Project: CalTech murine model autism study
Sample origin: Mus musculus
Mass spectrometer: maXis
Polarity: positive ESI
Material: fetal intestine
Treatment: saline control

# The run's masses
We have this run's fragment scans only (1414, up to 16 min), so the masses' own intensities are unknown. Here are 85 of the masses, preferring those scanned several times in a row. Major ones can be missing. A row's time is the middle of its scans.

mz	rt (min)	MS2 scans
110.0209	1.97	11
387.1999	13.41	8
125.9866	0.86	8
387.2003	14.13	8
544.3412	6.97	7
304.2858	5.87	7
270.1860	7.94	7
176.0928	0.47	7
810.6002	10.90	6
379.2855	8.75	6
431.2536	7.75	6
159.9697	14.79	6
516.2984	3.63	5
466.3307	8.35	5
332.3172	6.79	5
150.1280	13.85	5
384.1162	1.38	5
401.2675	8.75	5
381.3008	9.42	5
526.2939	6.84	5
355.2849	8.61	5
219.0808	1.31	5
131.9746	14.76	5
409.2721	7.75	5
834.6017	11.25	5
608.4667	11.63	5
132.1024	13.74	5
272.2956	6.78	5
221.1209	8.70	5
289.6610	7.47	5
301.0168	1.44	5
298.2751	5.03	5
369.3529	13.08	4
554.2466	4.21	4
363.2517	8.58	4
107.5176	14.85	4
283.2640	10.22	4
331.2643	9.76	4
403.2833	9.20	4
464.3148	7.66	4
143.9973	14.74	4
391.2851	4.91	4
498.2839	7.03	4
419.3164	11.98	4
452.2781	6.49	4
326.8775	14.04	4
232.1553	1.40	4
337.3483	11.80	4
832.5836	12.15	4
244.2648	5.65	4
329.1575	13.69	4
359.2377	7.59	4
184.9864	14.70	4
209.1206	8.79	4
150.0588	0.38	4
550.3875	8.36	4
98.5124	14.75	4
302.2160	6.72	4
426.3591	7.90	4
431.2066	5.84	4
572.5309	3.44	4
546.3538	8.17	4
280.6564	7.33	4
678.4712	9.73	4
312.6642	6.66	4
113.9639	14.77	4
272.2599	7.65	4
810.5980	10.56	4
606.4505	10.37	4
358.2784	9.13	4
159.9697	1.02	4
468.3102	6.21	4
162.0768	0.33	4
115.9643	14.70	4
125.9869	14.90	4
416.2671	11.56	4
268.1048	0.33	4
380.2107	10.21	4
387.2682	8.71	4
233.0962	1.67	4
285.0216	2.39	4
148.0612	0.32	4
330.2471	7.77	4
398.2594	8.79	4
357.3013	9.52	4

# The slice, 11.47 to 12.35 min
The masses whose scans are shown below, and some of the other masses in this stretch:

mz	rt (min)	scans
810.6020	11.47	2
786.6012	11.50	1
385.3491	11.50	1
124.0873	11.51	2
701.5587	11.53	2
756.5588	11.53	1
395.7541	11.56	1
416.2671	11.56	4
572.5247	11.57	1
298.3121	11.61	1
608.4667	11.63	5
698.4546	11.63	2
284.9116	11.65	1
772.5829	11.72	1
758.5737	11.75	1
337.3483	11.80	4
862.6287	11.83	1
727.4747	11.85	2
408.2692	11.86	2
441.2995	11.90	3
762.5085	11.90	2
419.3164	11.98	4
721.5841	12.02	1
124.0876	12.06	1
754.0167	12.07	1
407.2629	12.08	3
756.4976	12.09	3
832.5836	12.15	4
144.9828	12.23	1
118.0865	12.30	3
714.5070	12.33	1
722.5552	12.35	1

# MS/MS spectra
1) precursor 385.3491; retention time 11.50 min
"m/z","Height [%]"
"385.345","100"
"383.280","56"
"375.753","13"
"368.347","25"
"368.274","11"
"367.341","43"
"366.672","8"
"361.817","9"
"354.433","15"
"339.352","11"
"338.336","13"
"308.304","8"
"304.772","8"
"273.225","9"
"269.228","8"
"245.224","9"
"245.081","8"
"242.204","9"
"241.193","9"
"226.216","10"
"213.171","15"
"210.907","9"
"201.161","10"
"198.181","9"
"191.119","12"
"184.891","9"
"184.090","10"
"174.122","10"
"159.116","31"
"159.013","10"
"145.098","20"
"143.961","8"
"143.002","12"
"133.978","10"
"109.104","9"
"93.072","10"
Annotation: By mass alone: 145.098 C6H13N2O2+. No formula scored well. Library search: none.

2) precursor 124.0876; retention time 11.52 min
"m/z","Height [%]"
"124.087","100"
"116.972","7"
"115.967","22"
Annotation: Ion formula probably C6H10N3+. This scan alone may not settle the call.

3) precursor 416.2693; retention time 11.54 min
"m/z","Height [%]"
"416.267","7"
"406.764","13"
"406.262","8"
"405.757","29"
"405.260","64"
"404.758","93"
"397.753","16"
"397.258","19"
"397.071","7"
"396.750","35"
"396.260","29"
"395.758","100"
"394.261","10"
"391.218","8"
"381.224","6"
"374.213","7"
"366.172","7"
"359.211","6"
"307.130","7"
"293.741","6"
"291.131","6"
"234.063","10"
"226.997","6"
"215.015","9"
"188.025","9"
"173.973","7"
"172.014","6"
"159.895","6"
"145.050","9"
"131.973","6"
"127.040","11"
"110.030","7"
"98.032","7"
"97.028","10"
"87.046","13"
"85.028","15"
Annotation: By mass alone: 127.040 C6H7O3+, 85.028 C4H5O2+. No formula scored well. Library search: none.

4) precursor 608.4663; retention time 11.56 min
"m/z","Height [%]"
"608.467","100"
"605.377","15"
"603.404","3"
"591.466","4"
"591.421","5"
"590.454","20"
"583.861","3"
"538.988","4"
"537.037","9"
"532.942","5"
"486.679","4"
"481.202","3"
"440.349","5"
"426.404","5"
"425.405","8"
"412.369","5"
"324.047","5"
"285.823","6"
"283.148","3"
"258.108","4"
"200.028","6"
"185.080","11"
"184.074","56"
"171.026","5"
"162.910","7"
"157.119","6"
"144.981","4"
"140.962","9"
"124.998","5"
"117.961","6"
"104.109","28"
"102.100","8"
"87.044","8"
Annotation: Likely the lipid LPC 24:0 (C32H66NO7P, [M+H]+).

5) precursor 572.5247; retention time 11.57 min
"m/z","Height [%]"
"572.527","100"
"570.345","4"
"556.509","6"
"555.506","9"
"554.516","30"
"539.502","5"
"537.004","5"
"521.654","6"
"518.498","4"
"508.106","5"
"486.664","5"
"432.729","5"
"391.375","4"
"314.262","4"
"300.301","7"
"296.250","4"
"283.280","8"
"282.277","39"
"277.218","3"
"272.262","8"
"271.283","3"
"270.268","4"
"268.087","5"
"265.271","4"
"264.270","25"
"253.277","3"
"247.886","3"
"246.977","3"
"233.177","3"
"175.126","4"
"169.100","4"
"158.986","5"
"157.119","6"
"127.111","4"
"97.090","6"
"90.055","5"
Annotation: Ion formula probably C34H70NO5+.

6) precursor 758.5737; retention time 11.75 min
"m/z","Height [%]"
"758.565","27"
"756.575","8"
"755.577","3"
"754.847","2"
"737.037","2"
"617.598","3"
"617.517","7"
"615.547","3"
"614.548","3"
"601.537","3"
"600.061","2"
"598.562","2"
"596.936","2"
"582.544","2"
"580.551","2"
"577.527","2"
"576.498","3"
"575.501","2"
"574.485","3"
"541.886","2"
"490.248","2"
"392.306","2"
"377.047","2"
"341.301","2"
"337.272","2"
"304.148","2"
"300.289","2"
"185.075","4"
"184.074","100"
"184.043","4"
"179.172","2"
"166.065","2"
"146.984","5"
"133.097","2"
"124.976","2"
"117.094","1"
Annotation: Ion formula probably C42H81NO8P+. Confidence 0.53. Class: Glycerophospholipids.
Peaks:
758.565 C42H81NO8P+ precursor
617.517 C39H69O5+
184.074 C5H15NO4P+
146.984 C4H4O4P+

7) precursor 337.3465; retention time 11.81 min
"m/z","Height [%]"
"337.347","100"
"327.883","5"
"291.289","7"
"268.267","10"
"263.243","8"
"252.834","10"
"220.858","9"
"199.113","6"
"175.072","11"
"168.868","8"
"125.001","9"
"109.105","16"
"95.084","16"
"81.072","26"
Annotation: Ion formula probably C23H45O+. This scan alone may not settle the call.

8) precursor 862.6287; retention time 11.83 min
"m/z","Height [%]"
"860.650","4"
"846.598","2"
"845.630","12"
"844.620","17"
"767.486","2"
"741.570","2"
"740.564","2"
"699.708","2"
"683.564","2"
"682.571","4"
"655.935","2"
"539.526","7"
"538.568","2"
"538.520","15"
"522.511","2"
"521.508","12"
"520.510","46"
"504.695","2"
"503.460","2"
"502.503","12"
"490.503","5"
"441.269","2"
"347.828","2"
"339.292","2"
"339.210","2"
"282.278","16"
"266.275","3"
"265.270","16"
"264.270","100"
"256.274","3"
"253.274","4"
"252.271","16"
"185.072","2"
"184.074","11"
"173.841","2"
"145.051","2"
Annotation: Tentatively the lipid Hex2Cer 34:1;O2 (C46H87NO13, [M+H]+). Confidence 0.60.
Peaks:
844.620 C46H86NO12+ loss of H2O
538.520 C34H68NO3+
520.510 C34H66NO2+
264.270 C18H34N+

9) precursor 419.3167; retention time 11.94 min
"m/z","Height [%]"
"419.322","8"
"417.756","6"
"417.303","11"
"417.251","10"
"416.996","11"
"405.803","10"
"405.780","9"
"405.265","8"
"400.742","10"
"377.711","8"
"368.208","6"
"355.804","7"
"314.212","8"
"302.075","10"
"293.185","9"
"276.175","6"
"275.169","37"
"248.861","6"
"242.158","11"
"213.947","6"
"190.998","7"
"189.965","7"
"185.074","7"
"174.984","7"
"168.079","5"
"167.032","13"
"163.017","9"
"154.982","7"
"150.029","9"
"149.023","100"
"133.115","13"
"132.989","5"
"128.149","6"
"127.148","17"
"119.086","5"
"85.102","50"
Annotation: Ion formula C26H43O4+; adduct and structure open.

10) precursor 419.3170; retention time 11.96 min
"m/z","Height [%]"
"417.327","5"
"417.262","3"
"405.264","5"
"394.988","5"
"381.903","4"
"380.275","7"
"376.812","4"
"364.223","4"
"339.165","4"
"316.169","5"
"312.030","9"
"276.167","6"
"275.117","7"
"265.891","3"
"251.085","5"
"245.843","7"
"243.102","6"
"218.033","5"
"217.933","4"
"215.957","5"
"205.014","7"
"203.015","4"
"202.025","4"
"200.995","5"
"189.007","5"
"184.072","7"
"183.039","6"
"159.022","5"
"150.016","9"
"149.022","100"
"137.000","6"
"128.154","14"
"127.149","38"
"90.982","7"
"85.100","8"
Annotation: Ion formula C26H43O4+; adduct and structure open.

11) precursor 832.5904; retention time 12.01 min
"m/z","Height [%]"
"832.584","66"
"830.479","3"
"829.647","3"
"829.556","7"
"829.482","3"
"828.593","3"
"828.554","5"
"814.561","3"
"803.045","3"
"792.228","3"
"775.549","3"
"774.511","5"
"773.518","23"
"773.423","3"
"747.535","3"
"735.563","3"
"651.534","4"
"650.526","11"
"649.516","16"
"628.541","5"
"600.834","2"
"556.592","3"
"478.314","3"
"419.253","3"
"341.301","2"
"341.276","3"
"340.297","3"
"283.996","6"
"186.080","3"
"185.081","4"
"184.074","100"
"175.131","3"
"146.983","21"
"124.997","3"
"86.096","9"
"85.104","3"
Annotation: Ion C48H83NO8P+, likely [M+H]+ of C48H82NO8P; structure open. Confidence 0.78. Class: Glycerophospholipids. This scan alone may not settle the call.
Peaks:
832.584 C48H83NO8P+ precursor
774.511 C44H73NO8P+ loss of C4H10
649.516 C36H74O7P+
283.996 C10H7NO7P+
185.081 C9H13O4+
184.074 C5H15NO4P+

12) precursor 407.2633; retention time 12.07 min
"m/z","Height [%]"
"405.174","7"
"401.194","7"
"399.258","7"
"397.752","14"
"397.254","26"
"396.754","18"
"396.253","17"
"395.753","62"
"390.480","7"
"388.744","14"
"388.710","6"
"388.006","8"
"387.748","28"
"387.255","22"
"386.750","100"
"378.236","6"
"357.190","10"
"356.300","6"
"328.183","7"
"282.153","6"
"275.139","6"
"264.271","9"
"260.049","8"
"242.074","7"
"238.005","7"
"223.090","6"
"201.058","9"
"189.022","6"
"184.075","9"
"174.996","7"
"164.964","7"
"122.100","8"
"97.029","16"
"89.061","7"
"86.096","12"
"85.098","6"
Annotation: By mass alone: 97.029 C5H5O2+, 86.096 C5H12N+. No formula scored well. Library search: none.

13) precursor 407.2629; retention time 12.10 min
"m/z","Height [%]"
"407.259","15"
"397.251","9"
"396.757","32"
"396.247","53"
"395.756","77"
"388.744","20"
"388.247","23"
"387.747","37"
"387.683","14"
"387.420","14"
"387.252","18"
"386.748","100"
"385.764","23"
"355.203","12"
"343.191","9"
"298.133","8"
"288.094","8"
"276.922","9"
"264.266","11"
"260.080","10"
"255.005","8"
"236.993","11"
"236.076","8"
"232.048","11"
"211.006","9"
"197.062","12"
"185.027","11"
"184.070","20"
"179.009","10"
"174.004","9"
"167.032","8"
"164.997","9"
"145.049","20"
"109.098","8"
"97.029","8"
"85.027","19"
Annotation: By mass alone: 97.029 C5H5O2+. No formula scored well. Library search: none.

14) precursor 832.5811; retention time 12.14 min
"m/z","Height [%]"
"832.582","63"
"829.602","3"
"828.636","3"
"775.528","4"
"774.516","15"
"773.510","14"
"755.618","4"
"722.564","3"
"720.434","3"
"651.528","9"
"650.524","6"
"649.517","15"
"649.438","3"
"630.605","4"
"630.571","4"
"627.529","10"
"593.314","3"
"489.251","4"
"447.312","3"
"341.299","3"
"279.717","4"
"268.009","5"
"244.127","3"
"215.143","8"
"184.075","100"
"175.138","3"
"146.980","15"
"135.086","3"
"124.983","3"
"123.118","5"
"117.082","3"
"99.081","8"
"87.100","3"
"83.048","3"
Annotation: Ion formula probably C46H84NNaO8P+.

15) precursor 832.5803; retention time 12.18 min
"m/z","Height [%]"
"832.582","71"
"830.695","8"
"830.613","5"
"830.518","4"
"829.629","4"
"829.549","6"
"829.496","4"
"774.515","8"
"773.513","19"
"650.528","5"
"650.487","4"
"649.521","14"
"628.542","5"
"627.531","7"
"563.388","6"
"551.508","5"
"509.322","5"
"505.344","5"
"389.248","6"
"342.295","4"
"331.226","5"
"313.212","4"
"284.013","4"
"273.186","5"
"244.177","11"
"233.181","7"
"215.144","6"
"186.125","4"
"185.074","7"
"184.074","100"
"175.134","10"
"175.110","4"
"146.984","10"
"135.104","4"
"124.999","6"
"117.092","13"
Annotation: Ion formula probably C46H84NNaO8P+. Another ion of the same compound would help confirm this. Confidence 0.80.
Peaks:
832.582 C46H84NNaO8P+ precursor
773.513 C43H75NaO8P+ loss of C3H9N
563.388 C33H56O5P+
509.322 C23H51NaO8P+
389.248 C27H33O2+
331.226 C19H32NaO3+
273.186 C18H25O2+
215.144 C15H19O+
175.134 C9H19O3+
175.110 C10H16NaO+
146.984 C4H4O4P+
117.092 C6H13O2+

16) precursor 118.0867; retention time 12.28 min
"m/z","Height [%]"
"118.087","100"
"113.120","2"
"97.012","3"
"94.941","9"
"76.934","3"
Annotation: Ion formula probably C5H12NO2+.

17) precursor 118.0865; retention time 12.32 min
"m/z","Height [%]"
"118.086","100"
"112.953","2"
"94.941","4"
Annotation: Ion formula probably C5H12NO2+. This scan alone may not settle the call.

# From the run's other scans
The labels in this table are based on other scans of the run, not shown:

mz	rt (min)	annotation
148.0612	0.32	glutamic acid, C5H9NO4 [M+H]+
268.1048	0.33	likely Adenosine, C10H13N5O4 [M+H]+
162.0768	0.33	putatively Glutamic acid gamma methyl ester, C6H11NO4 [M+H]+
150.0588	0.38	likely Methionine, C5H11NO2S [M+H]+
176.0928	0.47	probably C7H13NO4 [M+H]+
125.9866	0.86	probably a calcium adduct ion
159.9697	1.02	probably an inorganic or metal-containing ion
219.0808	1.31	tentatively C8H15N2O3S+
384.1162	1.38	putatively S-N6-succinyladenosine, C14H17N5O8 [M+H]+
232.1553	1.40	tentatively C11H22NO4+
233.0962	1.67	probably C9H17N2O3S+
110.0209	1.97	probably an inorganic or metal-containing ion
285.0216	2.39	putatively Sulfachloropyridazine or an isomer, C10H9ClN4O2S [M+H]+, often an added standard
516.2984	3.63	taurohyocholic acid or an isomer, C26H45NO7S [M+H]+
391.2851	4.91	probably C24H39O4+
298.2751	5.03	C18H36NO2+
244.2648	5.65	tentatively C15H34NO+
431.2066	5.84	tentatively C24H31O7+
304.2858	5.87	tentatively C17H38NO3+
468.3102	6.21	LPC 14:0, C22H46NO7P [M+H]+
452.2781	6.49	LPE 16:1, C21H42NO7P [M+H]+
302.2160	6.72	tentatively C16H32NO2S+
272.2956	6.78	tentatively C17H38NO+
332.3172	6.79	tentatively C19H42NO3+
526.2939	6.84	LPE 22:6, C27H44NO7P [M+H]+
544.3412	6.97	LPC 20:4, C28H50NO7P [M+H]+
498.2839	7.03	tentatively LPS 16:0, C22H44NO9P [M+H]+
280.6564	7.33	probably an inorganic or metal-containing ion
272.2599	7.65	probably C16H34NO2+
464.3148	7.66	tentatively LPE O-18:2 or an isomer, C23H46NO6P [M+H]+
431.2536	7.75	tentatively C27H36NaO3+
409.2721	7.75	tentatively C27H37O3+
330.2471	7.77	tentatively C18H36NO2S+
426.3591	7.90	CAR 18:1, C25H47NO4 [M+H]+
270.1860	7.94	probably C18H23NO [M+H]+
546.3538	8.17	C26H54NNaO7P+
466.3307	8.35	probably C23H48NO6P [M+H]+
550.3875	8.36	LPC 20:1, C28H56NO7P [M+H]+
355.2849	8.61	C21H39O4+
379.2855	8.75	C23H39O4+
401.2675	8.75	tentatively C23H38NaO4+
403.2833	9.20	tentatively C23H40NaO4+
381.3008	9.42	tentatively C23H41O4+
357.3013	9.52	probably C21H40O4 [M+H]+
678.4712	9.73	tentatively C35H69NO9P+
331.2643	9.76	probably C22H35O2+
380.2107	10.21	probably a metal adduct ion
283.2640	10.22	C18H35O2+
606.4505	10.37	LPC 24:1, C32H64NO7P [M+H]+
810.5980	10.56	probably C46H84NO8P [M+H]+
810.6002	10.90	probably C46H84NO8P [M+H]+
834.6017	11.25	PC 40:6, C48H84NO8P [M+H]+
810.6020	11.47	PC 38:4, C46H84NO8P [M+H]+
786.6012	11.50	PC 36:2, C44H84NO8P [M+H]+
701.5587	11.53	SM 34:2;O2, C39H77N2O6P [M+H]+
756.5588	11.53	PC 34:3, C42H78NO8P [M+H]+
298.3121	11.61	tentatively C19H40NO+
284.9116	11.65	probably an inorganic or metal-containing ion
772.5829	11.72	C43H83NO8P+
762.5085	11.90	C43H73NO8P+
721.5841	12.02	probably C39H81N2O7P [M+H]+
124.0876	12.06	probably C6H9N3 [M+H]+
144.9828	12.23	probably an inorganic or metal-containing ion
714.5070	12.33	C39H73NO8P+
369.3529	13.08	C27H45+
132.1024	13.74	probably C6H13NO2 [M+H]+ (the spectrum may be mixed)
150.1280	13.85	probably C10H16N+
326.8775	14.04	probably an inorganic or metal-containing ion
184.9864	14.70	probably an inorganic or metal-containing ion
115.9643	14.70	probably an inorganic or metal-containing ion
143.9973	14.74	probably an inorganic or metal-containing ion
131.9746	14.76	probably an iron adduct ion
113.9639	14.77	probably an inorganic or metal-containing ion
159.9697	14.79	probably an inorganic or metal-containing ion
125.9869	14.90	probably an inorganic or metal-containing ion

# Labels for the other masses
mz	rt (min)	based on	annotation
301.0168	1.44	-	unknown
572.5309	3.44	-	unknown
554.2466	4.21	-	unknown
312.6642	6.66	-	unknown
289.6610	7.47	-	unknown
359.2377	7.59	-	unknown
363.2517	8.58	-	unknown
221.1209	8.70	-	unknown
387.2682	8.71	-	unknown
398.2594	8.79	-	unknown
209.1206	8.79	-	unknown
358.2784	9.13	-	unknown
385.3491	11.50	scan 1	unknown
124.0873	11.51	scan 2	tentatively C6H10N3+
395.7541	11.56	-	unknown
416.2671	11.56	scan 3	unknown
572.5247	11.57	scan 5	tentatively C34H70NO5+
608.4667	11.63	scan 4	likely LPC 24:0, C32H66NO7P [M+H]+
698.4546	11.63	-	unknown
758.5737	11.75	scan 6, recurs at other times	tentatively C42H81NO8P+ (perhaps background, or a peak's tail)
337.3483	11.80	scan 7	tentatively C23H45O+
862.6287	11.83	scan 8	tentatively Hex2Cer 34:1;O2, C46H87NO13 [M+H]+
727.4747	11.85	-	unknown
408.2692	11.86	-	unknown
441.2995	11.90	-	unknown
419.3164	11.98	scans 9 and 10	probably C26H43O4+
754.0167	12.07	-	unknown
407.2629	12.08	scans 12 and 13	unknown
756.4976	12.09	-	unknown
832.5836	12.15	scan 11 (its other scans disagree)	probably C48H82NO8P [M+H]+
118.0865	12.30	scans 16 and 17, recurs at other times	tentatively C5H12NO2+ (perhaps background, or a peak's tail)
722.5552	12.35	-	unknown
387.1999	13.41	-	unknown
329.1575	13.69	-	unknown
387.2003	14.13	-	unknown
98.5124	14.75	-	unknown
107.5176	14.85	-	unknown